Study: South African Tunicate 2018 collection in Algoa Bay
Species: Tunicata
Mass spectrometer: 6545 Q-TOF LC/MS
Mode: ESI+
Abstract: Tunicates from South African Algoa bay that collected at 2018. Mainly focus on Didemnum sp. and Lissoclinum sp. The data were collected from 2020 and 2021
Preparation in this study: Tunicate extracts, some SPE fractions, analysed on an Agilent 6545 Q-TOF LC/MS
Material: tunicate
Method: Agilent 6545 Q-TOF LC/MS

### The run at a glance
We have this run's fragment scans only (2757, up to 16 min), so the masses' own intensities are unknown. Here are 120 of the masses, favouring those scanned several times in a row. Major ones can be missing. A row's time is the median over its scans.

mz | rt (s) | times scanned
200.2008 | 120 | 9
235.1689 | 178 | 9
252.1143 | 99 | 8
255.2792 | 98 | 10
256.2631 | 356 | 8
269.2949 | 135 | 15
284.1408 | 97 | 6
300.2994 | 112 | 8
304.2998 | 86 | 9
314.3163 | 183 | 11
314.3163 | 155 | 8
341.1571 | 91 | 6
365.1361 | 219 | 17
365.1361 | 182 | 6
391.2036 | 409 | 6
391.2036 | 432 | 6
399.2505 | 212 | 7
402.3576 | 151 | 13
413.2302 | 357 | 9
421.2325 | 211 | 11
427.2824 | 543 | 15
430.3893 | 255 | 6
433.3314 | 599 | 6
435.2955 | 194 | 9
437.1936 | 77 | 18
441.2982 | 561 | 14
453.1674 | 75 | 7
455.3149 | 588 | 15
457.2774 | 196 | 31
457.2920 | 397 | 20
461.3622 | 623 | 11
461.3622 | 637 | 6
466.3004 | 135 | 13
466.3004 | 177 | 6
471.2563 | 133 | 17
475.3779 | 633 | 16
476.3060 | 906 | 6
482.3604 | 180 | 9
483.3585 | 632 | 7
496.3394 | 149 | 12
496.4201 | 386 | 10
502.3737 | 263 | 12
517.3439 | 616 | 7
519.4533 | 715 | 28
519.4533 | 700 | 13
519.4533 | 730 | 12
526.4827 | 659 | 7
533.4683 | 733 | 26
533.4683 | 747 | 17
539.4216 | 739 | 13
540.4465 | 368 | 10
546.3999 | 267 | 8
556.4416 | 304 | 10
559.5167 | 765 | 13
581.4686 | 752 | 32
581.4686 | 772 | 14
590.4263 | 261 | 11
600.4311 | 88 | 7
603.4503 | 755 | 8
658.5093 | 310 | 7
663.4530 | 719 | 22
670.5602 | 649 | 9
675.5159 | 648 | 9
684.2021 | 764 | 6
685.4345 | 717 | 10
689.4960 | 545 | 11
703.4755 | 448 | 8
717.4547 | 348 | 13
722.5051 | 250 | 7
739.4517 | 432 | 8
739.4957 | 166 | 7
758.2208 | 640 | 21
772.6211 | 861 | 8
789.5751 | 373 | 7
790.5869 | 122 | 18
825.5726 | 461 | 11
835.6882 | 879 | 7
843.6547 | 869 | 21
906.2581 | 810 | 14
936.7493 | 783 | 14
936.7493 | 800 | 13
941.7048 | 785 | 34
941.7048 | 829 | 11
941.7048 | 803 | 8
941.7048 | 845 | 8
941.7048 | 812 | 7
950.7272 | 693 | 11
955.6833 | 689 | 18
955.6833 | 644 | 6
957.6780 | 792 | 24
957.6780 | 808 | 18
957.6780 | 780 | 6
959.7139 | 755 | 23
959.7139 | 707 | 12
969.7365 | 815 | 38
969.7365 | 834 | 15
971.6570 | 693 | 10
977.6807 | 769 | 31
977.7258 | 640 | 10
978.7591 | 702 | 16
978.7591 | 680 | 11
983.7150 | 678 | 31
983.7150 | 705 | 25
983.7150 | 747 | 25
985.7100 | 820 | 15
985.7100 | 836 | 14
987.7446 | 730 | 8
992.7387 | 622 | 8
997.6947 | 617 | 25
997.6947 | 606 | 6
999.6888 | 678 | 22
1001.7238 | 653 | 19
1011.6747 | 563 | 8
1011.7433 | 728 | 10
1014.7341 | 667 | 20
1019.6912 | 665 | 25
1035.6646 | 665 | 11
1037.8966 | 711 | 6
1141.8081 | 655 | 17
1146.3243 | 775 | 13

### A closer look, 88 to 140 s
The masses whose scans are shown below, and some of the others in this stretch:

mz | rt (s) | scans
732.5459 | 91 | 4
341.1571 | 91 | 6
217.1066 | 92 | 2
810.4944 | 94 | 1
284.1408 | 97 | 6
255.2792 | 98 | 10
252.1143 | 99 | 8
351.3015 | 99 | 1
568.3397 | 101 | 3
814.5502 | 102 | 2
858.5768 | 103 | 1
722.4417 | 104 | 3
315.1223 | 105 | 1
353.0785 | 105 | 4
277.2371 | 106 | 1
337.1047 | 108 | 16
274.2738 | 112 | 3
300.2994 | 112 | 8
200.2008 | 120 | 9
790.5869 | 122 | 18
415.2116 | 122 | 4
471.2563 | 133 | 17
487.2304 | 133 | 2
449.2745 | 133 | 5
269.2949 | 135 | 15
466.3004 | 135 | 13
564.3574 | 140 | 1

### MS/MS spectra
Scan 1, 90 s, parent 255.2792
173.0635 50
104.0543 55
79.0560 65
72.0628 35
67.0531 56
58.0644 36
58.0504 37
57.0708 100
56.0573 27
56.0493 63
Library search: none. Formula: undetermined. By mass alone: 58.0644 C3H8N+, 56.0493 C3H6N+.

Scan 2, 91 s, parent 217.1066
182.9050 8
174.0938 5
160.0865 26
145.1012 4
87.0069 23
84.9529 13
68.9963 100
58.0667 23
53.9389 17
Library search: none. Formula: undetermined. By mass alone: 160.0865 C9H10N3+, 87.0069 C3H3O3+.

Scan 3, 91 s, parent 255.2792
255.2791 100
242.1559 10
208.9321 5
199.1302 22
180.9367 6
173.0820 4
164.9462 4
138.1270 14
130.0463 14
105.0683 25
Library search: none. Formula: undetermined.

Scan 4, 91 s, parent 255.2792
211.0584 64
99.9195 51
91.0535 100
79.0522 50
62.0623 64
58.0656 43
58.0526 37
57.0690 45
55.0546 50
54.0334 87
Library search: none. Formula: undetermined. By mass alone: 58.0656 C3H8N+, 57.0690 C4H9+, 55.0546 C4H7+, 54.0334 C3H4N+.

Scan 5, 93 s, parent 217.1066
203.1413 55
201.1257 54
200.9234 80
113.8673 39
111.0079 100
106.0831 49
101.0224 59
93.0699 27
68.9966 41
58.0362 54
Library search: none. Formula: undetermined. By mass alone: 101.0224 C4H5O3+, 93.0699 C7H9+.

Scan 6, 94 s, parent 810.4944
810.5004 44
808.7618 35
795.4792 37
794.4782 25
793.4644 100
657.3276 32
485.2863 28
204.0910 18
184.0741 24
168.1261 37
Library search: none. Formula: undetermined. Neutral losses: NH3 to 793.4644.

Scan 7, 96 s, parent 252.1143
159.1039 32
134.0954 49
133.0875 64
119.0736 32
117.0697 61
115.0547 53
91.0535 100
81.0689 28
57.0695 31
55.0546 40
Ion formula probably C13H19NO2P+. A better scan would help confirm this.

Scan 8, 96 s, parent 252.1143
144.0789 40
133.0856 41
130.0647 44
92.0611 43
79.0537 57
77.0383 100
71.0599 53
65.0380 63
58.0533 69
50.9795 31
Ion formula probably C13H19NO2P+. A better scan would help confirm this.

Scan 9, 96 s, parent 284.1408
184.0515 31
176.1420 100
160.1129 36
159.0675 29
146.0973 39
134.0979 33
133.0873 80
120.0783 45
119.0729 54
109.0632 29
Composition C15H23ClNO2+; not identified further.

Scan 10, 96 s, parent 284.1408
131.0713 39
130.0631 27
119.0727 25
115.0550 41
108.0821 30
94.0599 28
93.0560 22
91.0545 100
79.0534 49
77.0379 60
[M+H]+ of C15H22ClNO2; best candidate, uncertain: Metolachlor, CCc1cccc(C)c1N(C(=O)CCl)C(C)COC.

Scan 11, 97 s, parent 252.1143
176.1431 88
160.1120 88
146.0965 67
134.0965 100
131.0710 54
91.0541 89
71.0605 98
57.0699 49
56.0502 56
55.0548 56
Ion formula probably C13H19NO2P+. A better scan would help confirm this.

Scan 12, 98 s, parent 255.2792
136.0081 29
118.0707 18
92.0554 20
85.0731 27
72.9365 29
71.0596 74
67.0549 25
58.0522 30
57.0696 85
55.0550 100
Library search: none. Formula candidates: C16H35N2+, score 0.51. If right, neutral C16H34N2, [M+H]+. Under C16H35N2+: assigned ions: 71.0596 C3H7N2+, 67.0549 C5H7+, 57.0696 C4H9+, 55.0550 C4H7+.

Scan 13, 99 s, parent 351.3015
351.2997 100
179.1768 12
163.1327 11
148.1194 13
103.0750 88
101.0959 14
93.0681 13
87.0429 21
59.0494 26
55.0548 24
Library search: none. Formula candidates: C21H39N2O2+, score 0.35. By mass alone: 59.0494 C3H7O+, 55.0548 C4H7+.

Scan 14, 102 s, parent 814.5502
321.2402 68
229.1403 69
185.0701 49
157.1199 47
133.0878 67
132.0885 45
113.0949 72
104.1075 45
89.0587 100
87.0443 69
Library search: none. Formula: undetermined. By mass alone: 104.1075 C5H14NO+, 87.0443 C4H7O2+.

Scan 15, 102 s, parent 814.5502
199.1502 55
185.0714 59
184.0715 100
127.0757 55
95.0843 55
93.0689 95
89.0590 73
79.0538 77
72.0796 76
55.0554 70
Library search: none. Formula: undetermined. By mass alone: 127.0757 C7H11O2+, 93.0689 C7H9+, 89.0590 C4H9O2+, 79.0538 C6H7+.

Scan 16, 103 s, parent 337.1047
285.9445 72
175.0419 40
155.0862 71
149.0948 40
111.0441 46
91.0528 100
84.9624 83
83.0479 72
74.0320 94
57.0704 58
Ion formula probably C18H18NaO5+. A better scan would help confirm this.

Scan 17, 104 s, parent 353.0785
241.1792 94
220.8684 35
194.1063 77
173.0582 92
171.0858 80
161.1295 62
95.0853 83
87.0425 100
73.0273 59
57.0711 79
Composition C18H18KO5+; not identified further. This ion alone may not settle the call. Much of the strong signal is not assigned to this ion.

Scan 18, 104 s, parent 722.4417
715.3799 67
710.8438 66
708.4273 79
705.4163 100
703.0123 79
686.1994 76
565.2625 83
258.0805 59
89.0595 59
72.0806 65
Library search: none. Formula: undetermined. Neutral losses: NH3 to 705.4163. By mass alone: 89.0595 C4H9O2+, 72.0806 C4H10N+.

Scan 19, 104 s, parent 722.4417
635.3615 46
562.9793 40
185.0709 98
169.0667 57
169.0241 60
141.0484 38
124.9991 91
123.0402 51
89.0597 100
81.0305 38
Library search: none. Formula: undetermined. By mass alone: 169.0241 C6H5N2O4+, 89.0597 C4H9O2+.

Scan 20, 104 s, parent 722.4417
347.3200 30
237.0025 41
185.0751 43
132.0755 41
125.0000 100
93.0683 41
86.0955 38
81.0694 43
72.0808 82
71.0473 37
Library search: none. Formula: undetermined. By mass alone: 86.0955 C5H12N+, 81.0694 C6H9+, 72.0808 C4H10N+.

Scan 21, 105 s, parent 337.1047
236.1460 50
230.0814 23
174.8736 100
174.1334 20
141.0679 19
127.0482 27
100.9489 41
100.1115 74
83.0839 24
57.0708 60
Ion formula probably C18H18NaO5+. A better scan would help confirm this. Much of the strong signal is not assigned to this ion.

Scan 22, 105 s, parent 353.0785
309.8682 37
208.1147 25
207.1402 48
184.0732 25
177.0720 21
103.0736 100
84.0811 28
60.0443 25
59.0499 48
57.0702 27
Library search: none. Formula: undetermined. By mass alone: 84.0811 C5H10N+, 60.0443 C2H6NO+, 59.0499 C3H7O+, 57.0702 C4H9+.

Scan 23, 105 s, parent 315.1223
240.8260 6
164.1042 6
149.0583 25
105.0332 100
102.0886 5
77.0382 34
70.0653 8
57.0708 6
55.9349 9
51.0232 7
[M+H]+ of C18H18O5; a weak lead is Diethylene glycol dibenzoate, O=C(OCCOCCOC(=O)c1ccccc1)c1ccccc1 or something close to it. Estimated probability 0.62.
Structure candidates for C18H18O5 [M+H]+, most likely first: Diethylene glycol dibenzoate, O=C(OCCOCCOC(=O)c1ccccc1)c1ccccc1 (38%) | 2-[2-(2-benzoyloxyethoxy)ethyl]benzoic acid, O=C(OCCOCCc1ccccc1C(=O)O)c1ccccc1 (3%) | other (59%)
Assigned peaks: m/z 51.0232 C4H3+ | m/z 57.0708 C4H9+ | m/z 77.0382 C6H5+ | m/z 105.0332 C7H5O+

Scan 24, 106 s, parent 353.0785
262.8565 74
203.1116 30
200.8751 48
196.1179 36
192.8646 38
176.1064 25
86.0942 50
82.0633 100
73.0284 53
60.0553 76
Elutes with scan 23, and together they fit one molecule, C18H18O5, as [M+H]+ there and [M+K]+ here. So this ion is probably C18H18KO5+.

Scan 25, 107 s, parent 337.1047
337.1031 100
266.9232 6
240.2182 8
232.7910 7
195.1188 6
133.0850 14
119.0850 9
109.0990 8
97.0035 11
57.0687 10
Comes out with scan 23, and the two masses fit one molecule, C18H18O5, as [M+H]+ there and [M+Na]+ here. So this ion is probably C18H18NaO5+.

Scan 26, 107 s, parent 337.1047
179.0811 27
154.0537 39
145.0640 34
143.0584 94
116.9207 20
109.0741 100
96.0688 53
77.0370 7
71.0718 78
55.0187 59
Appears at about the same time as scan 23, and the two masses fit one molecule, C18H18O5, as [M+H]+ there and [M+Na]+ here. The ion is then C18H18NaO5+.

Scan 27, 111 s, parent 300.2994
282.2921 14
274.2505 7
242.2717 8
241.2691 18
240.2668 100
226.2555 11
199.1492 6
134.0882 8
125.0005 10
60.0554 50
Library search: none. Formula: undetermined.

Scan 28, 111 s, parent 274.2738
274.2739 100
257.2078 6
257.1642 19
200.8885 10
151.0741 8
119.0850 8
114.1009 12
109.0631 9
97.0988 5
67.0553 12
Composition C16H36NO2+; not identified further. A better scan would help confirm this.

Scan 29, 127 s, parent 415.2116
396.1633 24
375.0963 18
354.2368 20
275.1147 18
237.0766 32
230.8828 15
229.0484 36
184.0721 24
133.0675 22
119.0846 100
Ion formula probably C24H31O6+. Estimated probability 0.63.
Assigned peaks: m/z 119.0846 C9H11+ | m/z 229.0484 C13H9O4+ | m/z 237.0766 C12H13O5+

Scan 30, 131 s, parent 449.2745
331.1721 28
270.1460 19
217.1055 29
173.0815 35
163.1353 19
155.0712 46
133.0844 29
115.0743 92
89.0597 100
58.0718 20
Composition C22H41O9+; not identified further.

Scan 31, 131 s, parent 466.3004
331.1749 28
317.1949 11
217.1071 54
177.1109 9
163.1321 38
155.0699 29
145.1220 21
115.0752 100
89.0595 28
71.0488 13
Ion C22H44NO9+, likely [M+NH4]+ of C22H40O9; structure open. Estimated probability 0.97.
Structure candidates for C22H40O9 [M+NH4]+, most likely first: CCCCOCCOCCOC(=O)CCCCC(=O)OCCOCCOC(=O)CCC (in silico) (13%) | other (87%)
Assigned peaks: m/z 71.0488 C4H7O+ | m/z 89.0595 C4H9O2+ | m/z 115.0752 C6H11O2+ | m/z 145.1220 C8H17O2+ | m/z 155.0699 C8H11O3+ | m/z 163.1321 C8H19O3+ | m/z 217.1071 C10H17O5+ | m/z 317.1949 C16H29O6+

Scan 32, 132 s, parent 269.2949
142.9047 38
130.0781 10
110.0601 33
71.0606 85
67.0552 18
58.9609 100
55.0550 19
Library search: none. Formula: undetermined. By mass alone: 71.0606 C3H7N2+, 55.0550 C4H7+.

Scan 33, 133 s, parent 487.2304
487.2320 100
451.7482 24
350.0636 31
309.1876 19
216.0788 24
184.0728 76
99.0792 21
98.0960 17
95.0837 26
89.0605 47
Comes out with scan 31, and together they fit one molecule, C22H40O9, as [M+NH4]+ there and [M+K]+ here. Without that clue: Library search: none. Formula: undetermined. By mass alone: 98.0960 C6H12N+, 89.0605 C4H9O2+.

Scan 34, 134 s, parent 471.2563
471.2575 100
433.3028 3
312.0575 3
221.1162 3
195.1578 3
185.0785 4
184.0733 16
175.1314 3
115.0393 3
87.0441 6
Elutes with scan 31, and together they fit one molecule, C22H40O9, as [M+NH4]+ there and [M+Na]+ here. Without that clue: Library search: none. Formula: undetermined. By mass alone: 115.0393 C5H7O3+, 87.0441 C4H7O2+.

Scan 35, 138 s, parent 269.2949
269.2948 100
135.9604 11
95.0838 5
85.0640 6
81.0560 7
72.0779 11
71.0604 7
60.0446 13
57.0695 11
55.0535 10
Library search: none. Formula: undetermined. By mass alone: 71.0604 C3H7N2+, 60.0446 C2H6NO+, 57.0695 C4H9+, 55.0535 C4H7+.

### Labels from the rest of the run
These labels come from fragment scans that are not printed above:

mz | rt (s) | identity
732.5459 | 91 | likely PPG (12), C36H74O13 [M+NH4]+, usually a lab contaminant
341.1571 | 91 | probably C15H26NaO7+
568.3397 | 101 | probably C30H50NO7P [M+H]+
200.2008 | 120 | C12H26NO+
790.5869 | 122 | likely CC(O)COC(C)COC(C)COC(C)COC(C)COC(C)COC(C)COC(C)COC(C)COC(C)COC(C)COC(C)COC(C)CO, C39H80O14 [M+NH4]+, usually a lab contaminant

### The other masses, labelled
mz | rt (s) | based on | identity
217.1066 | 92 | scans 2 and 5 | not assigned
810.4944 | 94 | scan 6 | not assigned
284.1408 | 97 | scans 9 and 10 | tentatively Metolachlor, C15H22ClNO2 [M+H]+
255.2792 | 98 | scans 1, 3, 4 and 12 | not assigned
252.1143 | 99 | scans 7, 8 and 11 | tentatively C13H19NO2P+
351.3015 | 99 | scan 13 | not assigned
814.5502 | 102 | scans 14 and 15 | not assigned
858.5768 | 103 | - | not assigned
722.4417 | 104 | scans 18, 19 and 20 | not assigned
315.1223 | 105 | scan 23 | tentatively Diethylene glycol dibenzoate or an isomer, C18H18O5 [M+H]+, usually a lab contaminant
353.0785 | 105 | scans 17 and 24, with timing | probably [M+K]+ of the molecule that gives 315.1223 (tentatively Diethylene glycol dibenzoate or an isomer), usually a lab contaminant
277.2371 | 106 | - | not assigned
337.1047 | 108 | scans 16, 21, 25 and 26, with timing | probably [M+Na]+ of the molecule that gives 315.1223 (tentatively Diethylene glycol dibenzoate or an isomer), usually a lab contaminant
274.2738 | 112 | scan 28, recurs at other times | probably C16H36NO2+ (perhaps background, or a peak's tail)
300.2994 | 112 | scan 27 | not assigned
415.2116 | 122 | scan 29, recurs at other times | tentatively C24H31O6+ (perhaps background, or a peak's tail)
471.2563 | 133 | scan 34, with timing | probably [M+Na]+ of the molecule that gives 466.3004 (C22H40O9)
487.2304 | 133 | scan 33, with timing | probably [M+K]+ of the molecule that gives 466.3004 (C22H40O9)
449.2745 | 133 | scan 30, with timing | probably [M+H]+ of the molecule that gives 466.3004 (C22H40O9)
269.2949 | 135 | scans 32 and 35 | not assigned
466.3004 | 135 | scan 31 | probably C22H40O9 [M+NH4]+
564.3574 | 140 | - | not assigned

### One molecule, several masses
- At 105 s, 3 masses probably come from one molecule, tentatively Diethylene glycol dibenzoate or an isomer (C18H18O5), usually a lab contaminant: 315.1223 [M+H]+, 337.1047 [M+Na]+ and 353.0785 [M+K]+.
- At 135 s, 4 masses probably come from one molecule, C22H40O9: 466.3004 [M+NH4]+, 449.2745 [M+H]+, 471.2563 [M+Na]+ and 487.2304 [M+K]+.